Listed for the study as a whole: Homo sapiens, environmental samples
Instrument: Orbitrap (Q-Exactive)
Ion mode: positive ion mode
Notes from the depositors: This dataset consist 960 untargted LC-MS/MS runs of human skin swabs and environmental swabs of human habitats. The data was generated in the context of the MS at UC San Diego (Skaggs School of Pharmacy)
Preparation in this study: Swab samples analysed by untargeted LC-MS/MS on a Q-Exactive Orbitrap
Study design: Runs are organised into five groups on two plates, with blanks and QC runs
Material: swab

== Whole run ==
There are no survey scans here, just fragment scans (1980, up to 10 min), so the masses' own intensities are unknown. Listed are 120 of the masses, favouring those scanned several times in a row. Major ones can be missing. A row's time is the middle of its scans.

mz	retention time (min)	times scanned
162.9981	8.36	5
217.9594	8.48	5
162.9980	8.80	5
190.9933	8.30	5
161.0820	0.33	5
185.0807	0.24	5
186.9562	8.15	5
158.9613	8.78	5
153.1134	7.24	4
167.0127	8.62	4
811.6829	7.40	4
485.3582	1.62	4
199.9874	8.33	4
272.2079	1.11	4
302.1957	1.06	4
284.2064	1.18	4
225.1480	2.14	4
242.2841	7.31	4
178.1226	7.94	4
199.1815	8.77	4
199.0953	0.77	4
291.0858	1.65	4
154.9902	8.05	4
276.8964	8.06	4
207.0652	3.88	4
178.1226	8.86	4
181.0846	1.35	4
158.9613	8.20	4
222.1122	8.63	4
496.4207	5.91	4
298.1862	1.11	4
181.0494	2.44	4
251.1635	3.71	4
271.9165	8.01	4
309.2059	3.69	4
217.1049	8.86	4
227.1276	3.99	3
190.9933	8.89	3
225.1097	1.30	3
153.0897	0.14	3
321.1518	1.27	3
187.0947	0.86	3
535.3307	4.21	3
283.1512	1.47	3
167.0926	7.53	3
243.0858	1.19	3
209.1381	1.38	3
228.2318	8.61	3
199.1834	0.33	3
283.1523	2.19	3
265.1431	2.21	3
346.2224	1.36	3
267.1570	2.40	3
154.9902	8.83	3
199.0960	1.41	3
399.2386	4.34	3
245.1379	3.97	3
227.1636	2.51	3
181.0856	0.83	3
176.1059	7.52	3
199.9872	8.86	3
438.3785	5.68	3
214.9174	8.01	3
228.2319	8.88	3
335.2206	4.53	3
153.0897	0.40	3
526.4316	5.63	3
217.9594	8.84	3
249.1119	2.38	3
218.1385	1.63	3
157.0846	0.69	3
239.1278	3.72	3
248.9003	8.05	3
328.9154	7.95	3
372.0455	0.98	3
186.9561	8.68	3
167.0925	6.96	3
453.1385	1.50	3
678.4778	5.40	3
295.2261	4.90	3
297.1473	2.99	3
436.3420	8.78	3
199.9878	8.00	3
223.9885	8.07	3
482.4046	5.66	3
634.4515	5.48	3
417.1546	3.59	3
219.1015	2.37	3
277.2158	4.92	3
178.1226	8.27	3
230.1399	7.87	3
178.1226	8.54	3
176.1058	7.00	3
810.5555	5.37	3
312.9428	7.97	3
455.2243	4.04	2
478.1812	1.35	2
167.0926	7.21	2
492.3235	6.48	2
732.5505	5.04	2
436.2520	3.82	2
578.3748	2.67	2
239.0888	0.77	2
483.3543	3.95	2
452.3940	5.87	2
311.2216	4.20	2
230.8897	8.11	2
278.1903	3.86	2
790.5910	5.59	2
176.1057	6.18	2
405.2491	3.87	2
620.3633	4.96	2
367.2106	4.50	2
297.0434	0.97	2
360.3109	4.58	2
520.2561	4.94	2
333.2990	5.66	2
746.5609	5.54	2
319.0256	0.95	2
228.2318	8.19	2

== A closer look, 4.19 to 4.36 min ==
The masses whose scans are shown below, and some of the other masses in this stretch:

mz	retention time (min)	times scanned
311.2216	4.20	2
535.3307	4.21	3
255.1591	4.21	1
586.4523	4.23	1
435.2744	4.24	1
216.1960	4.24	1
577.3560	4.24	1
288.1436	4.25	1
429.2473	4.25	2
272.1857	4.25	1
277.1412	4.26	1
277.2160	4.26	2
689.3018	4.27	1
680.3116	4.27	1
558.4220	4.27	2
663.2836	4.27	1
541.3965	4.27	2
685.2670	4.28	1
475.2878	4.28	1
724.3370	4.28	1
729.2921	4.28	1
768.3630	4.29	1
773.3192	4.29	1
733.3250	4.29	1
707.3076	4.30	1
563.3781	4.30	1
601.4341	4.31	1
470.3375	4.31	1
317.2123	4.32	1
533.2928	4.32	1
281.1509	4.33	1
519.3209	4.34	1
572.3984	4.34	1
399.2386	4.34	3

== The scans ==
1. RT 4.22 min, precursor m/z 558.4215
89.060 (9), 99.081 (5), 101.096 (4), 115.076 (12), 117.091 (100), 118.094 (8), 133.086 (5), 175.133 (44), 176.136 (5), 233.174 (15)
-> Tentatively PPG (9), CC(O)COC(C)COC(C)COC(C)COC(C)COC(C)COC(C)COC(C)COC(C)CO (C27H56O10, [M+NH4]+). Confidence 0.66. Likely class: Organooxygen compounds.
Candidates for C27H56O10 [M+NH4]+, with the chance of each: PPG (9), CC(O)COC(C)COC(C)COC(C)COC(C)COC(C)COC(C)COC(C)COC(C)CO, p=0.66; something else, p=0.34
Peaks: 89.060 = C4H9O2+; 99.081 = C6H11O+; 101.096 = C6H13O+; 115.076 = C6H11O2+; 117.091 = C6H13O2+; 175.133 = C9H19O3+; 233.174 = C12H25O4+

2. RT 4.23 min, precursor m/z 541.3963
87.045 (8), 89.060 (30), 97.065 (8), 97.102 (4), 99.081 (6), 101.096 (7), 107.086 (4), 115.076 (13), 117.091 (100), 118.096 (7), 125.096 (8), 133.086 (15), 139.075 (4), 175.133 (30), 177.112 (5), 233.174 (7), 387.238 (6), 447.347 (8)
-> Elutes with scan 1, and the two masses fit one molecule, C27H56O10, as [M+NH4]+ there and [M+H]+ here. Tentatively PPG (9), CC(O)COC(C)COC(C)COC(C)COC(C)COC(C)COC(C)COC(C)COC(C)CO or a related isomer (C27H56O10, [M+H]+). Confidence 0.67.
Candidates for C27H56O10 [M+H]+, with the chance of each: PPG (9), CC(O)COC(C)COC(C)COC(C)COC(C)COC(C)COC(C)COC(C)COC(C)CO, p=0.33; something else, p=0.67
Peaks: 87.045 = C4H7O2+; 89.060 = C4H9O2+; 97.065 = C6H9O+; 97.102 = C7H13+; 99.081 = C6H11O+; 101.096 = C6H13O+; 107.086 = C8H11+; 115.076 = C6H11O2+; 117.091 = C6H13O2+; 125.096 = C8H13O+; 139.075 = C8H11O2+; 175.133 = C9H19O3+; 177.112 = C8H17O4+; 233.174 = C12H25O4+

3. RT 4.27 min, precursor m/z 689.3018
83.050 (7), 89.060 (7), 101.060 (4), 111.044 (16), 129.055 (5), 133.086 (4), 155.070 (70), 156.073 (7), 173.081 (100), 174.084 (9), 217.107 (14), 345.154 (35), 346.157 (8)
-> Ion formula probably C32H49O16+. Confidence 0.68.
Peaks: 83.050 = C5H7O+; 89.060 = C4H9O2+; 101.060 = C5H9O2+; 111.044 = C6H7O2+; 129.055 = C6H9O3+; 155.070 = C8H11O3+; 173.081 = C8H13O4+; 217.107 = C10H17O5+; 345.154 = C16H25O8+

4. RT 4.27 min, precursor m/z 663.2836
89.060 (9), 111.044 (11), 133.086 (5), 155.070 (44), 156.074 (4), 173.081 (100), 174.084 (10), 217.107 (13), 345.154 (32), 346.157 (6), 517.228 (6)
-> Ion formula probably C30H47O16+. Another ion of the same compound would help confirm this. Confidence 0.87.
Peaks: 89.060 = C4H9O2+; 111.044 = C6H7O2+; 155.070 = C8H11O3+; 173.081 = C8H13O4+; 217.107 = C10H17O5+; 345.154 = C16H25O8+; 517.228 = C24H37O12+

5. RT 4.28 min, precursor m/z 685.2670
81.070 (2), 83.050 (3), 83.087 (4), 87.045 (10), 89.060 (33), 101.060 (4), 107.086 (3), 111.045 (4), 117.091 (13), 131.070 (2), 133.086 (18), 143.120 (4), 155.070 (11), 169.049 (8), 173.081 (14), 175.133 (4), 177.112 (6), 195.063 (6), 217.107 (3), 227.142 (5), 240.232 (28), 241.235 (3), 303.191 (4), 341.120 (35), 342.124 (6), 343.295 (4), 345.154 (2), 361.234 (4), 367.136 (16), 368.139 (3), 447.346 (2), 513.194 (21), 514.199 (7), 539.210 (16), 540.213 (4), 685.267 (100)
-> Likely formula C30H46O16 ([M+Na]+, ion C30H46NaO16+). Confidence 0.85. Likely class: Carboxylic acids and derivatives. Another ion of the same compound would help confirm this.
Peaks: 81.070 = C6H9+; 87.045 = C4H7O2+; 89.060 = C4H9O2+; 101.060 = C5H9O2+; 107.086 = C8H11+; 111.045 = C6H7O2+; 117.091 = C6H13O2+; 131.070 = C6H11O3+; 155.070 = C8H11O3+; 169.049 = C8H9O4+; 173.081 = C8H13O4+; 175.133 = C9H19O3+; 177.112 = C8H17O4+; 195.063 = C8H12NaO4+; 217.107 = C10H17O5+; 227.142 = C16H19O+; 341.120 = C14H22NaO8+; 345.154 = C16H25O8+; 367.136 = C16H24NaO8+; 513.194 = C22H34NaO12+; 539.210 = C24H36NaO12+; 685.267 = C30H46NaO16+ precursor

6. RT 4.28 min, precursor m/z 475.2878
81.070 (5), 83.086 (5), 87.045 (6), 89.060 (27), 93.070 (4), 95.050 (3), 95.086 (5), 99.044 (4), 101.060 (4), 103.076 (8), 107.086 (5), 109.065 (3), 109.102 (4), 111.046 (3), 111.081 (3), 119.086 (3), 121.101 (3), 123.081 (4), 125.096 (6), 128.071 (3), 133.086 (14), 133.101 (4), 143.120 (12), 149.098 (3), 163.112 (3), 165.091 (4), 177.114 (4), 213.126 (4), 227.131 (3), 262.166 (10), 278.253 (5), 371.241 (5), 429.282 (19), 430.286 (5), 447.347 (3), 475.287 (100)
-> Ion formula probably C28H43O4S+. This scan alone may not settle the call. Confidence 0.79.
Candidates for C28H42O4S [M+H]+, with the chance of each: CSC(=O)CCC1(C)C(C)CCC2(C)C3CCC4(C)CCC(C)(C(=O)O)CC4C3=CC(=O)C12, p=0.10; something else, p=0.90
Peaks: 81.070 = C6H9+; 83.086 = C6H11+; 93.070 = C7H9+; 95.050 = C6H7O+; 95.086 = C7H11+; 99.044 = C5H7O2+; 101.060 = C5H9O2+; 103.076 = C5H11O2+; 107.086 = C8H11+; 109.065 = C7H9O+; 109.102 = C8H13+; 111.081 = C7H11O+; 119.086 = C9H11+; 121.101 = C9H13+; 123.081 = C8H11O+; 125.096 = C8H13O+; 163.112 = C11H15O+; 165.091 = C10H13O2+; 371.241 = C24H35OS+; 429.282 = C27H41O2S+ (loss of CH2O2); 475.287 = C28H43O4S+ precursor

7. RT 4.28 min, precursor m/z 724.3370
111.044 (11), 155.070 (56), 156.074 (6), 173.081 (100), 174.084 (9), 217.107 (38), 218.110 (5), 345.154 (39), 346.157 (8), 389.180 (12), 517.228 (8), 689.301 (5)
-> Likely formula C32H50O17 ([M+NH4]+, ion C32H54NO17+). Confidence 0.77. Likely class: Carboxylic acids and derivatives.
Peaks: 111.044 = C6H7O2+; 155.070 = C8H11O3+; 173.081 = C8H13O4+; 217.107 = C10H17O5+; 345.154 = C16H25O8+; 389.180 = C18H29O9+; 517.228 = C24H37O12+; 689.301 = C32H49O16+ (loss of H2O + NH3)

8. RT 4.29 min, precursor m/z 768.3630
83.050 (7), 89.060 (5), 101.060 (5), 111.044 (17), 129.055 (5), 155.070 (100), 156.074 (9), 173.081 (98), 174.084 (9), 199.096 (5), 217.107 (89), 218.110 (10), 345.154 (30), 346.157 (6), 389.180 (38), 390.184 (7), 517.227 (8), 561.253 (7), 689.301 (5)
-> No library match. Formula: undetermined. Fragments with one fitting formula: 155.070 C8H11O3+, 129.055 C6H9O3+, 111.044 C6H7O2+, 83.050 C5H7O+.

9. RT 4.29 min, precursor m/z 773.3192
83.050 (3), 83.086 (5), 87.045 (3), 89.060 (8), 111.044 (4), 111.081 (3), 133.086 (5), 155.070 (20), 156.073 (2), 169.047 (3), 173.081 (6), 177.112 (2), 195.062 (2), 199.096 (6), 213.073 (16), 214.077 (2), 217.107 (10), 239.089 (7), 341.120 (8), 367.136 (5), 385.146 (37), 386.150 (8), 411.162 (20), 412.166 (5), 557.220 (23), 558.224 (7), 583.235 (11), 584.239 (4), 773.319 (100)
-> Ion formula probably C34H54NaO18+. Confidence 0.69.
Candidates for C34H54O18 [M+Na]+, with the chance of each: O=C(CCCCC(=O)OCCOC(=O)CCCCC(=O)OCCOC(=O)CCCCC(=O)OCCOC(=O)CCCCC(=O)OCCO)OCCO (in silico), p=0.10; something else, p=0.90
Peaks: 83.050 = C5H7O+; 83.086 = C6H11+; 87.045 = C4H7O2+; 89.060 = C4H9O2+; 111.044 = C6H7O2+; 111.081 = C7H11O+; 155.070 = C8H11O3+; 169.047 = C6H10NaO4+; 173.081 = C8H13O4+; 177.112 = C8H17O4+; 195.062 = C8H12NaO4+; 199.096 = C10H15O4+; 213.073 = C8H14NaO5+; 217.107 = C10H17O5+; 239.089 = C10H16NaO5+; 341.120 = C14H22NaO8+; 367.136 = C16H24NaO8+; 385.146 = C16H26NaO9+; 411.162 = C18H28NaO9+; 557.220 = C24H38NaO13+; 583.235 = C26H40NaO13+; 773.319 = C34H54NaO18+ precursor

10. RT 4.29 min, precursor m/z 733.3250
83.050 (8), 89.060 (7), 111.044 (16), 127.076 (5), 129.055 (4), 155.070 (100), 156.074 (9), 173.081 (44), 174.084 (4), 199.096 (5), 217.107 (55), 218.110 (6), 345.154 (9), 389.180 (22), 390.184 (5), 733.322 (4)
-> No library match. Formula: undetermined. Fragments with one fitting formula: 155.070 C8H11O3+, 111.044 C6H7O2+, 89.060 C4H9O2+, 83.050 C5H7O+.

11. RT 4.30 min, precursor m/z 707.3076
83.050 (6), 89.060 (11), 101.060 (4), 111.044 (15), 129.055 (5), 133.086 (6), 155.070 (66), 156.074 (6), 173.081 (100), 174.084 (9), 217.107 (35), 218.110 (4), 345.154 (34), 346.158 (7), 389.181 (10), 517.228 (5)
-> Ion formula probably C32H51O17+. Another ion of the same compound would help confirm this. Confidence 0.55.
Peaks: 83.050 = C5H7O+; 89.060 = C4H9O2+; 101.060 = C5H9O2+; 111.044 = C6H7O2+; 129.055 = C6H9O3+; 155.070 = C8H11O3+; 173.081 = C8H13O4+; 217.107 = C10H17O5+; 345.154 = C16H25O8+; 389.181 = C18H29O9+; 517.228 = C24H37O12+

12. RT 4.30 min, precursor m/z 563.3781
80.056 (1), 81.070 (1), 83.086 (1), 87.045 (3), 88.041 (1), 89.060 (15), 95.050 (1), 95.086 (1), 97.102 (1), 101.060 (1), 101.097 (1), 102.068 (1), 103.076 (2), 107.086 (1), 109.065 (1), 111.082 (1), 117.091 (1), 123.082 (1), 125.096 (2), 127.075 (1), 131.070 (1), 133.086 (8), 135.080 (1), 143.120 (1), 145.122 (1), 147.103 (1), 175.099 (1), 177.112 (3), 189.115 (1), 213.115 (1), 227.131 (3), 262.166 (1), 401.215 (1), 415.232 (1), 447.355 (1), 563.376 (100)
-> Elutes with scan 1, and the two masses fit one molecule, C27H56O10, as [M+NH4]+ there and [M+Na]+ here. So this ion is probably C27H56NaO10+.
Peaks: 81.070 = C6H9+; 83.086 = C6H11+; 87.045 = C4H7O2+; 89.060 = C4H9O2+; 95.050 = C6H7O+; 95.086 = C7H11+; 97.102 = C7H13+; 101.060 = C5H9O2+; 101.097 = C6H13O+; 103.076 = C5H11O2+; 107.086 = C8H11+; 109.065 = C7H9O+; 117.091 = C6H13O2+; 125.096 = C8H13O+; 127.075 = C7H11O2+; 131.070 = C6H11O3+; 135.080 = C9H11O+; 145.122 = C8H17O2+; 177.112 = C8H17O4+; 563.376 = C27H56NaO10+ precursor

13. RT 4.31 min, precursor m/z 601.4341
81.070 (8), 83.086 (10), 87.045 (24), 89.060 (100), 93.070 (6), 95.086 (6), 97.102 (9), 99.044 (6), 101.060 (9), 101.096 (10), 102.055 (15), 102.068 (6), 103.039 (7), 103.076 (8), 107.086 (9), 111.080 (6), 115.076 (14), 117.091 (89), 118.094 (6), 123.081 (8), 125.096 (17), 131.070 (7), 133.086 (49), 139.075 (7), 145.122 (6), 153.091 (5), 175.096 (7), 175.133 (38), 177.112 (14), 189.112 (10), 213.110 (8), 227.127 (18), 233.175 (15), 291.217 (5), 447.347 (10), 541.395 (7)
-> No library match. Formula: undetermined. Fragments with one fitting formula: 145.122 C8H17O2+, 131.070 C6H11O3+, 125.096 C8H13O+, 123.081 C8H11O+, 117.091 C6H13O2+, 115.076 C6H11O2+, 111.080 C7H11O+, 107.086 C8H11+, 103.076 C5H11O2+, 103.039 C4H7O3+, 102.055 C4H8NO2+, 101.096 C6H13O+, 101.060 C5H9O2+, 99.044 C5H7O2+, 97.102 C7H13+, 95.086 C7H11+, 93.070 C7H9+, 89.060 C4H9O2+, 87.045 C4H7O2+, 83.086 C6H11+, 81.070 C6H9+. Often a marker: 89.060 (polyethylene glycol unit); isomers are possible.

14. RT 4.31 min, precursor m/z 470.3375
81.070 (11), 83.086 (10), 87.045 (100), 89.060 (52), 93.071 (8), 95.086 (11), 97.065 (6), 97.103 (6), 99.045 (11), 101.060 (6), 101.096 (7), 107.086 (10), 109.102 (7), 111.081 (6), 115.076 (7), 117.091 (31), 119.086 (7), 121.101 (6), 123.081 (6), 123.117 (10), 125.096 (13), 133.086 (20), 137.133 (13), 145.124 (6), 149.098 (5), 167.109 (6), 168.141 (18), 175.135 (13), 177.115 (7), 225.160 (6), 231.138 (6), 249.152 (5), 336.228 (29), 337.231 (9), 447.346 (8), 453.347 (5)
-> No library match. Formula: undetermined. Fragments with one fitting formula: 137.133 C10H17+, 125.096 C8H13O+, 123.117 C9H15+, 123.081 C8H11O+, 121.101 C9H13+, 119.086 C9H11+, 117.091 C6H13O2+, 115.076 C6H11O2+, 111.081 C7H11O+, 109.102 C8H13+, 107.086 C8H11+, 101.096 C6H13O+, 101.060 C5H9O2+, 99.045 C5H7O2+, 97.065 C6H9O+, 95.086 C7H11+, 89.060 C4H9O2+, 87.045 C4H7O2+, 83.086 C6H11+, 81.070 C6H9+. Often a marker: 89.060 (polyethylene glycol unit); isomers are possible.

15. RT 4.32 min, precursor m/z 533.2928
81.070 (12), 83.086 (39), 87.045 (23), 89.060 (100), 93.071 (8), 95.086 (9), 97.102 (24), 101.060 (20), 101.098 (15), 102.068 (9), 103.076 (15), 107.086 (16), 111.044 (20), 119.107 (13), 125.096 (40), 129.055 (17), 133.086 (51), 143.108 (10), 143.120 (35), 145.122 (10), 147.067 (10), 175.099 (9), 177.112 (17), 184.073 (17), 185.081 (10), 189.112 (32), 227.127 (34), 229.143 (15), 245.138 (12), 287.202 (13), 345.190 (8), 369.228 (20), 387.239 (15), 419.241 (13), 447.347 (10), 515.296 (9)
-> Tentatively CCCCCCCCCCCCOC1OC(CO)C(OC2OC(CO)C(O)C(O)C2O)C(O)C1O or a related isomer (C24H46O11, [M+Na]+). Another ion of the same compound would help confirm this. Confidence 0.52.
Peaks: 81.070 = C6H9+; 83.086 = C6H11+; 87.045 = C4H7O2+; 89.060 = C4H9O2+; 95.086 = C7H11+; 97.102 = C7H13+; 101.060 = C5H9O2+; 103.076 = C5H11O2+; 107.086 = C8H11+; 111.044 = C6H7O2+; 119.107 = C6H15O2+; 125.096 = C8H13O+; 129.055 = C6H9O3+; 177.112 = C8H17O4+; 185.081 = C9H13O4+; 189.112 = C9H17O4+; 227.127 = C12H19O4+; 229.143 = C12H21O4+; 245.138 = C12H21O5+; 287.202 = C19H27O2+; 345.190 = C17H29O7+; 387.239 = C20H35O7+

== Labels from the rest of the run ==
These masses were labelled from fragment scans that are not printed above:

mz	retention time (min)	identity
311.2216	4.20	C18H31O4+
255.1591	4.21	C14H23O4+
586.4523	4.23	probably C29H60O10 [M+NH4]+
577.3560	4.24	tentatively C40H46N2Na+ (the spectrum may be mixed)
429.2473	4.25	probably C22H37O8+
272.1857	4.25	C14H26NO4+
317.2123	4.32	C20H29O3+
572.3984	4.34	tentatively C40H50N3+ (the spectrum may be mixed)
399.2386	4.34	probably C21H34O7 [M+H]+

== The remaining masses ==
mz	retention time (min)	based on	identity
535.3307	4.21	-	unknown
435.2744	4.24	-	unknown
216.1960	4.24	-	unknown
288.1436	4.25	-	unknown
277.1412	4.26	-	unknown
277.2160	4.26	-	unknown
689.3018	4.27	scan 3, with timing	probably [M+H-H2O]+ of the molecule that gives 724.3370 (C32H50O17)
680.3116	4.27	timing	probably [M+NH4]+ of the molecule that gives 685.2670 (C30H46O16)
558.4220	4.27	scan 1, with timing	probably [M+NH4]+ of the molecule that gives 541.3965 (tentatively PPG (9) or an isomer), usually a lab contaminant
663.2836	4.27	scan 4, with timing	probably [M+H]+ of the molecule that gives 685.2670 (C30H46O16)
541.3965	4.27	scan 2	tentatively PPG (9) or an isomer, C27H56O10 [M+H]+, usually a lab contaminant
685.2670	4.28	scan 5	probably C30H46O16 [M+Na]+
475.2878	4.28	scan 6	tentatively C28H43O4S+
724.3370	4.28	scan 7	probably C32H50O17 [M+NH4]+
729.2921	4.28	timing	probably [M+Na]+ of the molecule that gives 724.3370 (C32H50O17)
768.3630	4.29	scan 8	unknown
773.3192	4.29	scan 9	tentatively C34H54NaO18+
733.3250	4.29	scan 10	unknown
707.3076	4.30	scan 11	tentatively C32H51O17+
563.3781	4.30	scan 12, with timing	probably [M+Na]+ of the molecule that gives 541.3965 (tentatively PPG (9) or an isomer), usually a lab contaminant
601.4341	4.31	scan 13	unknown
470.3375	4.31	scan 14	unknown
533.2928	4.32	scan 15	tentatively CCCCCCCCCCCCOC1OC(CO)C(OC2OC(CO)C(O)C(O)C2O)C(O)C1O or an isomer, C24H46O11 [M+Na]+, usually a lab contaminant
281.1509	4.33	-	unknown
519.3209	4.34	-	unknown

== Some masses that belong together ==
- At 4.27 min, 3 masses probably come from one molecule, tentatively PPG (9) or an isomer (C27H56O10), usually a lab contaminant: 541.3965 [M+H]+, 563.3781 [M+Na]+ and 558.4220 [M+NH4]+.
- At 4.28 min, 3 masses probably come from one molecule, C30H46O16: 685.2670 [M+Na]+, 663.2836 [M+H]+ and 680.3116 [M+NH4]+.
- At 4.28 min, 3 masses probably come from one molecule, C32H50O17: 724.3370 [M+NH4]+, 729.2921 [M+Na]+ and 689.3018 [M+H-H2O]+.